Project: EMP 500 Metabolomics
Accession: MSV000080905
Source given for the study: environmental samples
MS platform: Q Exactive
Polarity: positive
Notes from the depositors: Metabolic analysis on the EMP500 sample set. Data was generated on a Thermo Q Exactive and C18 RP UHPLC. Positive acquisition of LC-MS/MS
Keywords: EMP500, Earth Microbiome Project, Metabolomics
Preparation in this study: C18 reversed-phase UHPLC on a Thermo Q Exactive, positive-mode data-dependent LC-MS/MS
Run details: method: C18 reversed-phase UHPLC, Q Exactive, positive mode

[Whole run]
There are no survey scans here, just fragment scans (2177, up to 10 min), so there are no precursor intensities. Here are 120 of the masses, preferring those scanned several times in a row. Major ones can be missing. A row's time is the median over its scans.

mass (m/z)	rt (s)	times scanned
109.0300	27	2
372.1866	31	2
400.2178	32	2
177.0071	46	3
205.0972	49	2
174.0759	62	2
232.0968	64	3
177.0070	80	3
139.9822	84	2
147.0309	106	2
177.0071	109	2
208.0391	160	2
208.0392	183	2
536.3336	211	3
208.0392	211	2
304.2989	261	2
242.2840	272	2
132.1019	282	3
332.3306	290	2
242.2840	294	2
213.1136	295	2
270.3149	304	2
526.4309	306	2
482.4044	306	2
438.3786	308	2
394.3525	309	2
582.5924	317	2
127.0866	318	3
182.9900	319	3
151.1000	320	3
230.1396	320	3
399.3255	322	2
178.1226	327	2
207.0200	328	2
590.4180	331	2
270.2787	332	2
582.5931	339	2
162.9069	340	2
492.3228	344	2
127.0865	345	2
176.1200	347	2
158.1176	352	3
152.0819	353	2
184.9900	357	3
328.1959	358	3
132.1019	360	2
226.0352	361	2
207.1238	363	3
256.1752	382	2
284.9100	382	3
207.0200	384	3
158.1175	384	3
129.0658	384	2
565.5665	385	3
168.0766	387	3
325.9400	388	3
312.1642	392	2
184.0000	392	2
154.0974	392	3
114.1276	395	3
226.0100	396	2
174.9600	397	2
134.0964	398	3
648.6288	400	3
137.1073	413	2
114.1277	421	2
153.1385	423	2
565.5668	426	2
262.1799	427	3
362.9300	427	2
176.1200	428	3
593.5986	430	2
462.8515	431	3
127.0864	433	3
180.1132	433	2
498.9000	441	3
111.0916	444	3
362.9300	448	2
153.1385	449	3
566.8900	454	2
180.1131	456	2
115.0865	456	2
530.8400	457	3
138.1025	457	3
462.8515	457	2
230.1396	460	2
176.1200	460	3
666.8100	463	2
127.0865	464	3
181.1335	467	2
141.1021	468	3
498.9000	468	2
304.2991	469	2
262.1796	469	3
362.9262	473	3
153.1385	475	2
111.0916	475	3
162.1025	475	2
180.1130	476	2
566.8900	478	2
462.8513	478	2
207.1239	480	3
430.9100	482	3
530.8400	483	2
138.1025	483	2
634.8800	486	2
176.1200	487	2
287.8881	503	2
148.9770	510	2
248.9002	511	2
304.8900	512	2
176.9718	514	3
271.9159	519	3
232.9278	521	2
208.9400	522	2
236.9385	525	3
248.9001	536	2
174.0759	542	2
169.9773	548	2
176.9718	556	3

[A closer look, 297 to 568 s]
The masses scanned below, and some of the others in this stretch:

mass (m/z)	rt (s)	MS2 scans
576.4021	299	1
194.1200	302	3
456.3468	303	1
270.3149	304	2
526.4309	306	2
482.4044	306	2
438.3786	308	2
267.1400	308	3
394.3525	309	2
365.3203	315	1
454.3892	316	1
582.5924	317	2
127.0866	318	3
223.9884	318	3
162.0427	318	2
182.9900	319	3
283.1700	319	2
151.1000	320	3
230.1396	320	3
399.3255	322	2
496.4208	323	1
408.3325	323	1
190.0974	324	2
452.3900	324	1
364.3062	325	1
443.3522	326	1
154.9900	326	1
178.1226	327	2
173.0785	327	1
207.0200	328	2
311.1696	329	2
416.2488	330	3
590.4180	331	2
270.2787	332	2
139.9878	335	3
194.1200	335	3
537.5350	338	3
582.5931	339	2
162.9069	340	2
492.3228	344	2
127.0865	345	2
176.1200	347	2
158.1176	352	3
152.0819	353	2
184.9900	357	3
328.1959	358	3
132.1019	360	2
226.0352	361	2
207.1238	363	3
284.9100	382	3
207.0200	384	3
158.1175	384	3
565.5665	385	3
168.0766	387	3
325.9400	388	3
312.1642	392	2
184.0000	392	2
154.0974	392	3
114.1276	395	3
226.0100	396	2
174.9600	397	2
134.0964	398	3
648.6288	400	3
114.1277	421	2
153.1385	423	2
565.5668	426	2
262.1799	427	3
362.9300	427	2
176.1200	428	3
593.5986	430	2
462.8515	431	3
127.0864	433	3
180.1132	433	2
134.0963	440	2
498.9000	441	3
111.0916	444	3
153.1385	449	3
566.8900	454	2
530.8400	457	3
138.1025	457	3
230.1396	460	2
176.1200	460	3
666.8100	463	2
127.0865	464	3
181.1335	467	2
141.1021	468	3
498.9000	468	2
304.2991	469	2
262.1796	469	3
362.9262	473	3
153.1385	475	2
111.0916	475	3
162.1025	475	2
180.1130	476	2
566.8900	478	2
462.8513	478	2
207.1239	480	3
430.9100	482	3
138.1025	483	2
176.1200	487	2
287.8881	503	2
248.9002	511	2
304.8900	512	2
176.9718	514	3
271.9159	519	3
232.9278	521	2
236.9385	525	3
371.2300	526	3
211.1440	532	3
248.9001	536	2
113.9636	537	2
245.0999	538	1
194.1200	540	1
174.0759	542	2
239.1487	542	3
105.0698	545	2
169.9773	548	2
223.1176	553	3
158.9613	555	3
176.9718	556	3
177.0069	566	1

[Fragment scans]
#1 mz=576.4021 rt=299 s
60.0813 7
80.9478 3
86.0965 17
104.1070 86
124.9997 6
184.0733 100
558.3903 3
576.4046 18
Lipid: LPC 22:2 (C30H58NO7P, [M+H]+).
Annotated peaks:
  m/z 576.4046 precursor
  m/z 184.0733 C5H15NO4P+
  m/z 124.9997 C2H6O4P+
  m/z 104.1070 C5H14NO+
  m/z 86.0965 C5H12N+
  m/z 60.0813 C3H10N+

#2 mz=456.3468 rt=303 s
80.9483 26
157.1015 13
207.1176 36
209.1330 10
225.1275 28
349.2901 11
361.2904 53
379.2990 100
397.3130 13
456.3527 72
Candidate ion formulas, none certain: C29H46NO3+ 0.85. If right, neutral C29H45NO3, [M+H]+. Under C29H46NO3+: assigned ions: 379.2990 C27H39O+, 361.2904 C27H37+, 349.2901 C26H37+, 225.1275 C16H17O+, 209.1330 C16H17+, 207.1176 C16H15+, 157.1015 C12H13+. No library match.

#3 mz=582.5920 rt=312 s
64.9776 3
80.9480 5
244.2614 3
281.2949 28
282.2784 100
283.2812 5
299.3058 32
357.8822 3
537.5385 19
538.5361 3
[M+NH4]+ of C36H72N2O2; a weak lead is N-[2-(hexadecanoylamino)ethyl]octadecanamide, CCCCCCCCCCCCCCCCCC(=O)NCCNC(=O)CCCCCCCCCCCCCCC or something close to it.
Annotated peaks:
  m/z 299.3058 C18H39N2O+
  m/z 282.2784 C18H36NO+
  m/z 281.2949 C18H37N2+

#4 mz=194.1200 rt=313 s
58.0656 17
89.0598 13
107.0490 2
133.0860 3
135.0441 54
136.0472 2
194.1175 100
Ion C11H16NO2+, likely [M+H]+ of C11H15NO2; structure open.
Annotated peaks:
  m/z 194.1175 precursor
  m/z 135.0441 C8H7O2+ loss of C3H9N
  m/z 107.0490 C7H7O+ loss of C4H9NO
  m/z 58.0656 C3H8N+
Candidates for C11H15NO2 [M+H]+, with the chance of each:
  Butyl 4-aminobenzoate, CCCCOC(=O)c1ccc(N)cc1, p=0.20
  pentyl pyridine-4-carboxylate, CCCCCOC(=O)c1ccncc1, p=0.04
  other, p=0.76

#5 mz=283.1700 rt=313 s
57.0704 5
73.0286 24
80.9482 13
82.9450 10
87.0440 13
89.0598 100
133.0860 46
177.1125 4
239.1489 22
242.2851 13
Fragments with one fitting formula: 133.0860 C6H13O3+, 89.0598 C4H9O2+, 87.0440 C4H7O2+, 73.0286 C3H5O2+. Possible markers: 133.0860 (polyethylene glycol unit), 89.0598 (polyethylene glycol unit). Formula: undetermined. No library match.

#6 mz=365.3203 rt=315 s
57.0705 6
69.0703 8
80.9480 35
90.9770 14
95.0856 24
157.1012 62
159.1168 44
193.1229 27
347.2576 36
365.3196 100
The ion is C27H41+. Another ion of the same compound would help confirm this.
Annotated peaks:
  m/z 365.3196 precursor
  m/z 159.1168 C12H15+
  m/z 157.1012 C12H13+
  m/z 95.0856 C7H11+
  m/z 69.0703 C5H9+
  m/z 57.0705 C4H9+

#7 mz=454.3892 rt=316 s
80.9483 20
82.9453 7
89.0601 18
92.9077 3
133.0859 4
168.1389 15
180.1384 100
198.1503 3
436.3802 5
Ion formula probably C27H52NO4+.
Annotated peaks:
  m/z 436.3802 C27H50NO3+ loss of H2O
  m/z 180.1384 C11H18NO+
  m/z 168.1389 C10H18NO+

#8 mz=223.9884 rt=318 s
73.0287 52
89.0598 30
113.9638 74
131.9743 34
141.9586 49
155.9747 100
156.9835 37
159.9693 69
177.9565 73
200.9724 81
Reads as inorganic or metal-containing ion.

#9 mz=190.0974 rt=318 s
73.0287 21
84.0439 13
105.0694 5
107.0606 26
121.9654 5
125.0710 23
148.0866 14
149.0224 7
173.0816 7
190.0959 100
Mass differences fit C2H2O to 148.0866. Fragments with one fitting formula: 148.0866 C8H10N3+, 107.0606 C6H7N2+, 105.0694 C8H9+, 84.0439 C4H6NO+. Possible markers: 84.0439 (glutamate or glutamine fragment). Formula: undetermined. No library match.

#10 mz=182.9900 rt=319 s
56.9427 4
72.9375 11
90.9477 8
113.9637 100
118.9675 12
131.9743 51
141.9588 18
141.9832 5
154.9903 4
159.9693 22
Reads as inorganic or metal-containing ion.

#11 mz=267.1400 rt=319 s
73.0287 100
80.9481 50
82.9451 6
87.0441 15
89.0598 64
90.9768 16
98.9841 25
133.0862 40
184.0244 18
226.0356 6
Fragments with one fitting formula: 89.0598 C4H9O2+, 87.0441 C4H7O2+, 73.0287 C3H5O2+. Possible markers: 89.0598 (polyethylene glycol unit). Formula: undetermined. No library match.

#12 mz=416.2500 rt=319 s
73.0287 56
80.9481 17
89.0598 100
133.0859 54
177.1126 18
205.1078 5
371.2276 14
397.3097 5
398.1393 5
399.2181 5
Ion C17H38NO10+, likely [M+NH4]+ of C17H34O10; structure open. Class: Carboxylic acids and derivatives.
Annotated peaks:
  m/z 371.2276 C16H35O9+ loss of CH3NO
  m/z 205.1078 C9H17O5+
  m/z 177.1126 C8H17O4+
  m/z 133.0859 C6H13O3+
  m/z 89.0598 C4H9O2+
  m/z 73.0287 C3H5O2+
Candidates for C17H34O10 [M+NH4]+, with the chance of each:
  O=COCCOCCOCCOCCOCCOCCOCCOCCO (in silico), p=0.21
  other, p=0.79

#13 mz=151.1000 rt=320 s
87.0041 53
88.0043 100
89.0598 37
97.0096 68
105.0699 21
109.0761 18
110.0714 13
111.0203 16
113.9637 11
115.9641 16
Fragments with one fitting formula: 105.0699 C8H9+. Formula: undetermined. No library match.

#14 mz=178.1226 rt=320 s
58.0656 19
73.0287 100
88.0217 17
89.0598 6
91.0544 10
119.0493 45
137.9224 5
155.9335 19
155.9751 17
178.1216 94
The ion is C11H16NO+.

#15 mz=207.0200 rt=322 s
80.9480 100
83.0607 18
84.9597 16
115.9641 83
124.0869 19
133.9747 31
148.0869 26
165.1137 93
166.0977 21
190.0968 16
Formula: undetermined. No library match.

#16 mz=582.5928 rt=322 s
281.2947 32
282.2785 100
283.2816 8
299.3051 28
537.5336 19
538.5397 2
[M+NH4]+ of C36H72N2O2; a weak lead is N-[2-(hexadecanoylamino)ethyl]octadecanamide, CCCCCCCCCCCCCCCCCC(=O)NCCNC(=O)CCCCCCCCCCCCCCC or something close to it.
Annotated peaks:
  m/z 537.5336 C34H69N2O2+ loss of C2H7N
  m/z 299.3051 C18H39N2O+
  m/z 282.2785 C18H36NO+
  m/z 281.2947 C18H37N2+

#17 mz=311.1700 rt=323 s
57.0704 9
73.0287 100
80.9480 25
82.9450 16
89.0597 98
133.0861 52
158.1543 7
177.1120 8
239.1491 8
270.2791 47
[M+H]+ of C13H26O8; best candidate, uncertain: O=COCCOCCOCCOCCOCCOCCO.
Annotated peaks:
  m/z 239.1491 C10H23O6+ loss of C3H4O2
  m/z 177.1120 C8H17O4+
  m/z 133.0861 C6H13O3+
  m/z 89.0597 C4H9O2+
  m/z 73.0287 C3H5O2+
  m/z 57.0704 C4H9+
Candidates for C13H26O8 [M+H]+, with the chance of each:
  O=COCCOCCOCCOCCOCCOCCO, p=0.63
  O=C(O)CCOCCOCCOCCOCCOCCO, p=0.04
  other, p=0.33

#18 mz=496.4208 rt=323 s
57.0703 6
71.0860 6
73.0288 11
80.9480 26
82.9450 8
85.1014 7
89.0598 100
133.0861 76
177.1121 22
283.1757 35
Ion C26H58NO7+, likely [M+NH4]+ of C26H54O7; structure open.
Annotated peaks:
  m/z 283.1757 C12H27O7+
  m/z 85.1014 C6H13+
  m/z 73.0288 C3H5O2+
  m/z 71.0860 C5H11+
  m/z 57.0703 C4H9+

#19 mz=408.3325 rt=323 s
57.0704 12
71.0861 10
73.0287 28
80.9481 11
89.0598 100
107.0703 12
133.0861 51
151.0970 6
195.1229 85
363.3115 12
[M+NH4]+ of C21H42O6; a weak lead is 2-[2-[2-(2-dodecoxyethoxy)ethoxy]ethoxy]ethyl formate, CCCCCCCCCCCCOCCOCCOCCOCCOC=O or something close to it. Class: Carboxylic acids and derivatives.
Annotated peaks:
  m/z 363.3115 C20H43O5+ loss of CH3NO
  m/z 195.1229 C8H19O5+
  m/z 151.0970 C6H15O4+
  m/z 107.0703 C4H11O3+
  m/z 73.0287 C3H5O2+
  m/z 71.0861 C5H11+
  m/z 57.0704 C4H9+

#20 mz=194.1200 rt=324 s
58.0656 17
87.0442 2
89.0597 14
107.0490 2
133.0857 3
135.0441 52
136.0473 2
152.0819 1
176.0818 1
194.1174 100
Ion C11H16NO2+, likely [M+H]+ of C11H15NO2; structure open.
Annotated peaks:
  m/z 194.1174 precursor
  m/z 135.0441 C8H7O2+ loss of C3H9N
  m/z 107.0490 C7H7O+ loss of C4H9NO
  m/z 58.0656 C3H8N+
Candidates for C11H15NO2 [M+H]+, with the chance of each:
  Butyl 4-aminobenzoate, CCCCOC(=O)c1ccc(N)cc1, p=0.20
  pentyl pyridine-4-carboxylate, CCCCCOC(=O)c1ccncc1, p=0.04
  other, p=0.76

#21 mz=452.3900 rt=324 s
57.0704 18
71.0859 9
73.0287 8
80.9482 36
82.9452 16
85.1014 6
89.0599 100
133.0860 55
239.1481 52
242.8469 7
Fragments with one fitting formula: 133.0860 C6H13O3+, 89.0599 C4H9O2+, 85.1014 C6H13+, 73.0287 C3H5O2+, 71.0859 C5H11+, 57.0704 C4H9+. Possible markers: 133.0860 (polyethylene glycol unit), 89.0599 (polyethylene glycol unit). Formula: undetermined. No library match.

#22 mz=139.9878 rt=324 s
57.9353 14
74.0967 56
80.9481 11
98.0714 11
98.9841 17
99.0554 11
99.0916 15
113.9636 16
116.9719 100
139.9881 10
Reads as inorganic or metal-containing ion. This scan alone may not settle the call.

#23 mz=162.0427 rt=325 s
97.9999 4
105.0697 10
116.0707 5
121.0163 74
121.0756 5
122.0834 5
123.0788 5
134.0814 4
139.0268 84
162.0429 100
Reads as calcium adduct ion (CaC2H10N4O2+).

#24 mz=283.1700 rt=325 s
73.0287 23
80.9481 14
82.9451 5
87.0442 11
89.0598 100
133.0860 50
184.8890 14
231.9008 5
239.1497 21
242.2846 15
Fragments with one fitting formula: 133.0860 C6H13O3+, 89.0598 C4H9O2+, 87.0442 C4H7O2+, 73.0287 C3H5O2+. Possible markers: 133.0860 (polyethylene glycol unit), 89.0598 (polyethylene glycol unit). Formula: undetermined. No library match.

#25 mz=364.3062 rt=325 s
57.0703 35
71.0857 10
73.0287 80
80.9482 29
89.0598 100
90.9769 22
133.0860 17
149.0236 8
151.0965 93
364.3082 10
Likely 2-[2-(2-dodecoxyethoxy)ethoxy]ethyl formate, CCCCCCCCCCCCOCCOCCOCCOC=O or a close isomer (C19H38O5, [M+NH4]+). Class: Carboxylic acids and derivatives.
Annotated peaks:
  m/z 364.3082 precursor
  m/z 151.0965 C6H15O4+
  m/z 73.0287 C3H5O2+
  m/z 71.0857 C5H11+
  m/z 57.0703 C4H9+

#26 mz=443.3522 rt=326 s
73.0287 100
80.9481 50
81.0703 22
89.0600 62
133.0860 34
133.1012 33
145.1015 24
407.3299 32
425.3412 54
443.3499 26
The ion is C29H47O3+. This scan alone may not settle the call.
Annotated peaks:
  m/z 443.3499 precursor
  m/z 425.3412 C29H45O2+ loss of H2O
  m/z 407.3299 C29H43O+ loss of 2 H2O
  m/z 145.1015 C11H13+
  m/z 133.1012 C10H13+
  m/z 81.0703 C6H9+
  m/z 73.0287 C3H5O2+
Candidates for C29H46O3 [M+H]+, with the chance of each:
  CC1C(=O)OC(=O)C2C1(C)CCC1C2(C)CCC2(C)C3CC(C)(C)CCC3(C)CCC12C, p=0.22
  CC1(C)CCC2(C)CCC3(C)C4C(=O)CC5(C)C(O)C(=O)CCC5C4(C)CCC3(C)C2C1, p=0.05
  other, p=0.73

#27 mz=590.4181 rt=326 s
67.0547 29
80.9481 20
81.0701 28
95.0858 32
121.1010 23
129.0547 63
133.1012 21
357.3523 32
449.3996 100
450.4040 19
Ion formula probably C31H61NO7P+. Class: Glycerophospholipids.
Annotated peaks:
  m/z 449.3996 C29H53O3+
  m/z 357.3523 C26H45+
  m/z 133.1012 C10H13+
  m/z 129.0547 C6H9O3+
  m/z 121.1010 C9H13+
  m/z 95.0858 C7H11+
  m/z 81.0701 C6H9+
  m/z 67.0547 C5H7+

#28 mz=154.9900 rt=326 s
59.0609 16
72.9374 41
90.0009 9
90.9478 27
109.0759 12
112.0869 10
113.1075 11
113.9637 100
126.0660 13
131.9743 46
Reads as inorganic or metal-containing ion.

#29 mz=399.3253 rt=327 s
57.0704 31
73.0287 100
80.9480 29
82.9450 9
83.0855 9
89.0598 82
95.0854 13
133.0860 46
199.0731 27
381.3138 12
The ion is C27H43O2+. This scan alone may not settle the call.
Annotated peaks:
  m/z 381.3138 C27H41O+ loss of H2O
  m/z 95.0854 C7H11+
  m/z 83.0855 C6H11+
  m/z 73.0287 C3H5O2+
  m/z 57.0704 C4H9+
Candidates, with the chance of each:
  CC(C)CCCC(C)C1CCC2C3CC(=O)OC4=CC(O)CCC4(C)C3CCC12C as [M+H-H2O]+, p=0.04
  CC(C)CCCC(C)C1CCC2C(CC(=O)O)C(C3(C)CCC=CC3=O)CCC12C as [M+H-H2O]+, p=0.03
  CC(C)CCCC(C)C1CCC2C(CC(=O)O)C(C3(C)CCC(O)CC3=O)CCC12C as [M+H-2H2O]+, p=0.03
  other, p=0.90

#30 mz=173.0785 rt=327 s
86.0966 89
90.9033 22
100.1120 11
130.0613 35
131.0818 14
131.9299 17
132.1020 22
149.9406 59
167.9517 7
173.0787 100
Fragments with one fitting formula: 131.0818 C5H11N2O2+. Formula: undetermined. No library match.

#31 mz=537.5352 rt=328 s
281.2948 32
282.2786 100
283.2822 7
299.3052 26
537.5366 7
[M+H]+ of C34H68N2O2; a weak lead is N-[2-(hexadecanoylamino)ethyl]hexadecanamide, CCCCCCCCCCCCCCCC(=O)NCCNC(=O)CCCCCCCCCCCCCCC or something close to it. Class: Fatty Acyls.
Annotated peaks:
  m/z 537.5366 precursor
  m/z 299.3052 C18H39N2O+
  m/z 282.2786 C18H36NO+
  m/z 281.2948 C18H37N2+

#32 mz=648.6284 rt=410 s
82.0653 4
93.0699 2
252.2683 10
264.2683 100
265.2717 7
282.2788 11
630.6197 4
[M+H]+ of Cer 18:1;O2/24:1, C42H81NO3 (rule-based lipid annotation). Double-bond positions are not determined.
Annotated peaks:
  m/z 630.6197 C42H80NO2+ loss of H2O
  m/z 282.2788 C18H36NO+
  m/z 264.2683 C18H34N+
  m/z 252.2683 C17H34N+
  m/z 82.0653 C5H8N+

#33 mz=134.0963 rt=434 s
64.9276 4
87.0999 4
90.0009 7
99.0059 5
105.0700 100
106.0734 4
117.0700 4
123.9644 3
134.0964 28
The ion is C9H12N+.
Annotated peaks:
  m/z 134.0964 precursor
  m/z 117.0700 C9H9+ loss of NH3
  m/z 105.0700 C8H9+ loss of CH3N

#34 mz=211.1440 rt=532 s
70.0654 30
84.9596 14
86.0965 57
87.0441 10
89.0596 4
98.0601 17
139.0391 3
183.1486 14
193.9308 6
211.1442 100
Formula C11H18N2O2, ion [M+H]+. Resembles Cyclo(proline-leucine) (C(C(C)C)C1N=C(O)C2CCCN2C1=O) but not peak for peak; possibly an isomer. Compound class: Organic acids and derivatives > Carboxylic acids and derivatives.
Annotated peaks:
  m/z 211.1442 precursor
  m/z 183.1486 C10H19N2O+ loss of CO
  m/z 98.0601 C5H8NO+
  m/z 86.0965 C5H12N+
  m/z 70.0654 C4H8N+

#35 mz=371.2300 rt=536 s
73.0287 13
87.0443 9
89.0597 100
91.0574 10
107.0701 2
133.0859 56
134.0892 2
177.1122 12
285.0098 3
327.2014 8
Likely Octaethylene glycol, OCCOCCOCCOCCOCCOCCOCCOCCO or a close isomer (C16H34O9, [M+H]+).
Annotated peaks:
  m/z 327.2014 C14H31O8+ loss of C2H4O
  m/z 177.1122 C8H17O4+
  m/z 133.0859 C6H13O3+
  m/z 89.0597 C4H9O2+
  m/z 87.0443 C4H7O2+
  m/z 73.0287 C3H5O2+
Candidates for C16H34O9 [M+H]+, with the chance of each:
  Octaethylene glycol, OCCOCCOCCOCCOCCOCCOCCOCCO, p=0.33
  other, p=0.67

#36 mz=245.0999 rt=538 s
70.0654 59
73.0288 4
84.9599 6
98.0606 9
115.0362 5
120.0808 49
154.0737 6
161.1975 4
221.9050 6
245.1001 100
Reads as inorganic or metal-containing ion. This scan alone may not settle the call.

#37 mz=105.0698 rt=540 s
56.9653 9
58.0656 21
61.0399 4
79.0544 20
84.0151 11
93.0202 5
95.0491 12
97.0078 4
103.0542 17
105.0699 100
The ion is C8H9+. May be an in-source fragment.

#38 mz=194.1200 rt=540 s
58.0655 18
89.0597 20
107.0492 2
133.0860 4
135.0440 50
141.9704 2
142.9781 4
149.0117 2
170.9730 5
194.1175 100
Ion C11H16NO2+, likely [M+H]+ of C11H15NO2; structure open.
Annotated peaks:
  m/z 194.1175 precursor
  m/z 135.0440 C8H7O2+ loss of C3H9N
  m/z 107.0492 C7H7O+ loss of C4H9NO
  m/z 58.0655 C3H8N+
Candidates for C11H15NO2 [M+H]+, with the chance of each:
  Butyl 4-aminobenzoate, CCCCOC(=O)c1ccc(N)cc1, p=0.20
  pentyl pyridine-4-carboxylate, CCCCCOC(=O)c1ccncc1, p=0.04
  other, p=0.76

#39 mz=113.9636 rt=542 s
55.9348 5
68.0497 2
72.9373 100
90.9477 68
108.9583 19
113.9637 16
Reads as iron adduct ion (FeC2H4NO+).

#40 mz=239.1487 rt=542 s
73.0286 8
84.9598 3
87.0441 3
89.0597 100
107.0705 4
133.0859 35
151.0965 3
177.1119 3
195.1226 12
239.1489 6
Likely pentaethylene glycol, OCCOCCOCCOCCOCCO (C10H22O6, [M+H]+). Class: Organooxygen compounds.
Annotated peaks:
  m/z 239.1489 precursor
  m/z 195.1226 C8H19O5+ loss of C2H4O
  m/z 133.0859 C6H13O3+
  m/z 107.0705 C4H11O3+
  m/z 89.0597 C4H9O2+
  m/z 73.0286 C3H5O2+
Candidates for C10H22O6 [M+H]+, with the chance of each:
  pentaethylene glycol, OCCOCCOCCOCCOCCO, p=0.88
  other, p=0.12

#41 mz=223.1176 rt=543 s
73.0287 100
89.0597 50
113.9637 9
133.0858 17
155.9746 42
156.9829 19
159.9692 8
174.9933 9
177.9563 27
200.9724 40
[M+H]+ of C9H18O6; a weak lead is 2-[2-[2-(2-hydroxyethoxy)ethoxy]ethoxy]ethyl formate, O=COCCOCCOCCOCCO or something close to it. Class: Carboxylic acids and derivatives.
Annotated peaks:
  m/z 133.0858 C6H13O3+ loss of C3H6O3
  m/z 89.0597 C4H9O2+
  m/z 73.0287 C3H5O2+
Candidates for C9H18O6 [M+H]+, with the chance of each:
  2-[2-[2-(2-hydroxyethoxy)ethoxy]ethoxy]ethyl formate, O=COCCOCCOCCOCCO, p=0.45
  other, p=0.55

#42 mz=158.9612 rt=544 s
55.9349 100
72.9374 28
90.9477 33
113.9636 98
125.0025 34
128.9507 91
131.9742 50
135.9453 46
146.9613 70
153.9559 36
Reads as inorganic or metal-containing ion.

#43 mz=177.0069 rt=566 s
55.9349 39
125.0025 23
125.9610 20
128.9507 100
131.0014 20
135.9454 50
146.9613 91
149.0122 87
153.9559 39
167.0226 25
Reads as iron adduct ion (FeC2H9N4O2+).

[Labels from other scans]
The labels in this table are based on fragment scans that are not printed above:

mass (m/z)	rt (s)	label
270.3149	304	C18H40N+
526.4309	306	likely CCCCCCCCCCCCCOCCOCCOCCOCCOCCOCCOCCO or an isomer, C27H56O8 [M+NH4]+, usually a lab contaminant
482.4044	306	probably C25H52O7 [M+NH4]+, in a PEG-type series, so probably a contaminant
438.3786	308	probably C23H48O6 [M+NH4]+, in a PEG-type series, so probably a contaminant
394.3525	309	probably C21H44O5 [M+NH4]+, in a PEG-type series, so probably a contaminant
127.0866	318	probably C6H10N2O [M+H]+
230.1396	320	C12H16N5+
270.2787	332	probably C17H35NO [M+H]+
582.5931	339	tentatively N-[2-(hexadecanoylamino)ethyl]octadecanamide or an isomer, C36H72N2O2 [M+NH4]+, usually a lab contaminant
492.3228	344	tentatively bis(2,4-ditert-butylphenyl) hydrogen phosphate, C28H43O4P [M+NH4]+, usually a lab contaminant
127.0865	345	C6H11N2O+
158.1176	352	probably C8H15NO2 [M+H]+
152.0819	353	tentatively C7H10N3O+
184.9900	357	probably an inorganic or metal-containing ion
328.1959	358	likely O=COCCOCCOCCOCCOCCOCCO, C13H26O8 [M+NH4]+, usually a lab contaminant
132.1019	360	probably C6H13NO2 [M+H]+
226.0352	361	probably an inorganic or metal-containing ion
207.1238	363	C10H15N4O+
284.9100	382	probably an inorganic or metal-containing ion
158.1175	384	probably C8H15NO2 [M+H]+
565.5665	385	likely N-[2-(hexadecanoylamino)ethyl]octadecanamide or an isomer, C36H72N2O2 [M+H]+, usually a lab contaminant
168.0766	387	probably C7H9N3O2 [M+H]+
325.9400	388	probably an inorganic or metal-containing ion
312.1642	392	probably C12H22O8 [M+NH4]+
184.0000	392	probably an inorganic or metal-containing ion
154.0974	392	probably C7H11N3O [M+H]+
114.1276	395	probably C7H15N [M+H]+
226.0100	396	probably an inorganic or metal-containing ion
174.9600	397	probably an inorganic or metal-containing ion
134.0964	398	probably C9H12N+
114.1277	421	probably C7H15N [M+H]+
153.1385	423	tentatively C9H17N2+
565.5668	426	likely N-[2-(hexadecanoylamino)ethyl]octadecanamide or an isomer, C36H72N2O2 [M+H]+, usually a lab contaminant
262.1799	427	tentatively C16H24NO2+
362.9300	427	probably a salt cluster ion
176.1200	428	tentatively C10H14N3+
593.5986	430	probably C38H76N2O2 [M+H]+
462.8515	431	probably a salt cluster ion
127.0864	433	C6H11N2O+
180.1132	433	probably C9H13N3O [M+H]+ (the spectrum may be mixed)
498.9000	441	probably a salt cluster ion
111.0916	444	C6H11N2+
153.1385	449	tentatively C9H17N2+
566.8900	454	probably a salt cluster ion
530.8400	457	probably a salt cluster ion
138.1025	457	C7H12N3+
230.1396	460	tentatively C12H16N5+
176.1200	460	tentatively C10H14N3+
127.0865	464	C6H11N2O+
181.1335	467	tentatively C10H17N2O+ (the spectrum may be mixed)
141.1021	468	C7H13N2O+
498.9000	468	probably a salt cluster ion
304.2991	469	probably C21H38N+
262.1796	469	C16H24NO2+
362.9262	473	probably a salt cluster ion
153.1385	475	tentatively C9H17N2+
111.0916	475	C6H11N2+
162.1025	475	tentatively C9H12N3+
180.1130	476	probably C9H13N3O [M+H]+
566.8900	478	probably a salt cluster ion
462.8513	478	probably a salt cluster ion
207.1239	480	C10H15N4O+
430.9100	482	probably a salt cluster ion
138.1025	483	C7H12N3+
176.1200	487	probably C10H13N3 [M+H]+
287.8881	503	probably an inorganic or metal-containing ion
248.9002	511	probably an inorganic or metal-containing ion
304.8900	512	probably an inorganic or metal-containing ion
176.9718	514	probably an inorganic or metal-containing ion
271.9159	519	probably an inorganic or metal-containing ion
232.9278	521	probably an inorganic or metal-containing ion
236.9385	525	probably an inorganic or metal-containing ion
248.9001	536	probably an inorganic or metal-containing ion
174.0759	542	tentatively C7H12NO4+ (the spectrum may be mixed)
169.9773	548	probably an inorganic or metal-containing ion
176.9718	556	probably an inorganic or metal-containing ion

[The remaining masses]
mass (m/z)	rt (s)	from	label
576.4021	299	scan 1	LPC 22:2, C30H58NO7P [M+H]+
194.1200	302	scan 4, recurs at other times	probably C11H15NO2 [M+H]+ (perhaps background, or a peak's tail)
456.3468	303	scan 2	not assigned
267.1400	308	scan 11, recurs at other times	not assigned (perhaps background, or a peak's tail)
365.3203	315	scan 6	probably C27H41+
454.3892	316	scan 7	tentatively C27H52NO4+
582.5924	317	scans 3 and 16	tentatively N-[2-(hexadecanoylamino)ethyl]octadecanamide or an isomer, C36H72N2O2 [M+NH4]+, usually a lab contaminant
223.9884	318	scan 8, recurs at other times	probably an inorganic or metal-containing ion (perhaps background, or a peak's tail)
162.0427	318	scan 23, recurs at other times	probably a calcium adduct ion (perhaps background, or a peak's tail)
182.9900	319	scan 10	probably an inorganic or metal-containing ion
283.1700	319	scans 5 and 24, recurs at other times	not assigned (perhaps background, or a peak's tail)
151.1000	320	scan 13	not assigned
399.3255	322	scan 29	probably C27H43O2+
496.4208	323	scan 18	probably C26H54O7 [M+NH4]+
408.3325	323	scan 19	tentatively 2-[2-[2-(2-dodecoxyethoxy)ethoxy]ethoxy]ethyl formate or an isomer, C21H42O6 [M+NH4]+, usually a lab contaminant
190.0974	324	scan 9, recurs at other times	not assigned (perhaps background, or a peak's tail)
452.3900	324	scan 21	not assigned
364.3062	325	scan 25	likely 2-[2-(2-dodecoxyethoxy)ethoxy]ethyl formate or an isomer, C19H38O5 [M+NH4]+, usually a lab contaminant
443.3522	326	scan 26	probably C29H47O3+
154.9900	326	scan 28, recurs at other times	probably an inorganic or metal-containing ion (perhaps background, or a peak's tail)
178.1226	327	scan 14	probably C11H16NO+
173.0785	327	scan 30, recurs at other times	not assigned (perhaps background, or a peak's tail)
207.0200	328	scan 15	not assigned
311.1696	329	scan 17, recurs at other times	tentatively O=COCCOCCOCCOCCOCCOCCO, C13H26O8 [M+H]+, usually a lab contaminant (perhaps background, or a peak's tail)
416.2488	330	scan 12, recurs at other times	probably C17H34O10 [M+NH4]+ (perhaps background, or a peak's tail)
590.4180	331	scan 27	tentatively C31H61NO7P+
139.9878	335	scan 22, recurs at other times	probably an inorganic or metal-containing ion (perhaps background, or a peak's tail)
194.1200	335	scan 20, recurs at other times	probably C11H15NO2 [M+H]+ (perhaps background, or a peak's tail)
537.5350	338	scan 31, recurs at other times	tentatively N-[2-(hexadecanoylamino)ethyl]hexadecanamide or an isomer, C34H68N2O2 [M+H]+, usually a lab contaminant (perhaps background, or a peak's tail)
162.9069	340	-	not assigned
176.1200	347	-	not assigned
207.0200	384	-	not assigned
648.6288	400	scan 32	Cer 18:1;O2/24:1, C42H81NO3 [M+H]+
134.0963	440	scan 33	C9H12N+
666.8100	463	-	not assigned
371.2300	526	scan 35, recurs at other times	likely Octaethylene glycol or an isomer, C16H34O9 [M+H]+, usually a lab contaminant (perhaps background, or a peak's tail)
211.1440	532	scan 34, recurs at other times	tentatively Cyclo(proline-leucine) or an isomer, C11H18N2O2 [M+H]+ (perhaps background, or a peak's tail)
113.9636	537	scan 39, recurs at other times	probably an iron adduct ion (perhaps background, or a peak's tail)
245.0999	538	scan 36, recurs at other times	probably an inorganic or metal-containing ion (perhaps background, or a peak's tail)
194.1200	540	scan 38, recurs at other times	probably C11H15NO2 [M+H]+ (perhaps background, or a peak's tail)
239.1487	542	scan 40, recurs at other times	likely pentaethylene glycol, C10H22O6 [M+H]+, usually a lab contaminant (perhaps background, or a peak's tail)
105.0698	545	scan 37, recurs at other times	probably C8H9+ (perhaps background, or a peak's tail)
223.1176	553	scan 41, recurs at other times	tentatively 2-[2-[2-(2-hydroxyethoxy)ethoxy]ethoxy]ethyl formate or an isomer, C9H18O6 [M+H]+, usually a lab contaminant (perhaps background, or a peak's tail)
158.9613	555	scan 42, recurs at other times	probably an inorganic or metal-containing ion (perhaps background, or a peak's tail)
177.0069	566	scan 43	probably an iron adduct ion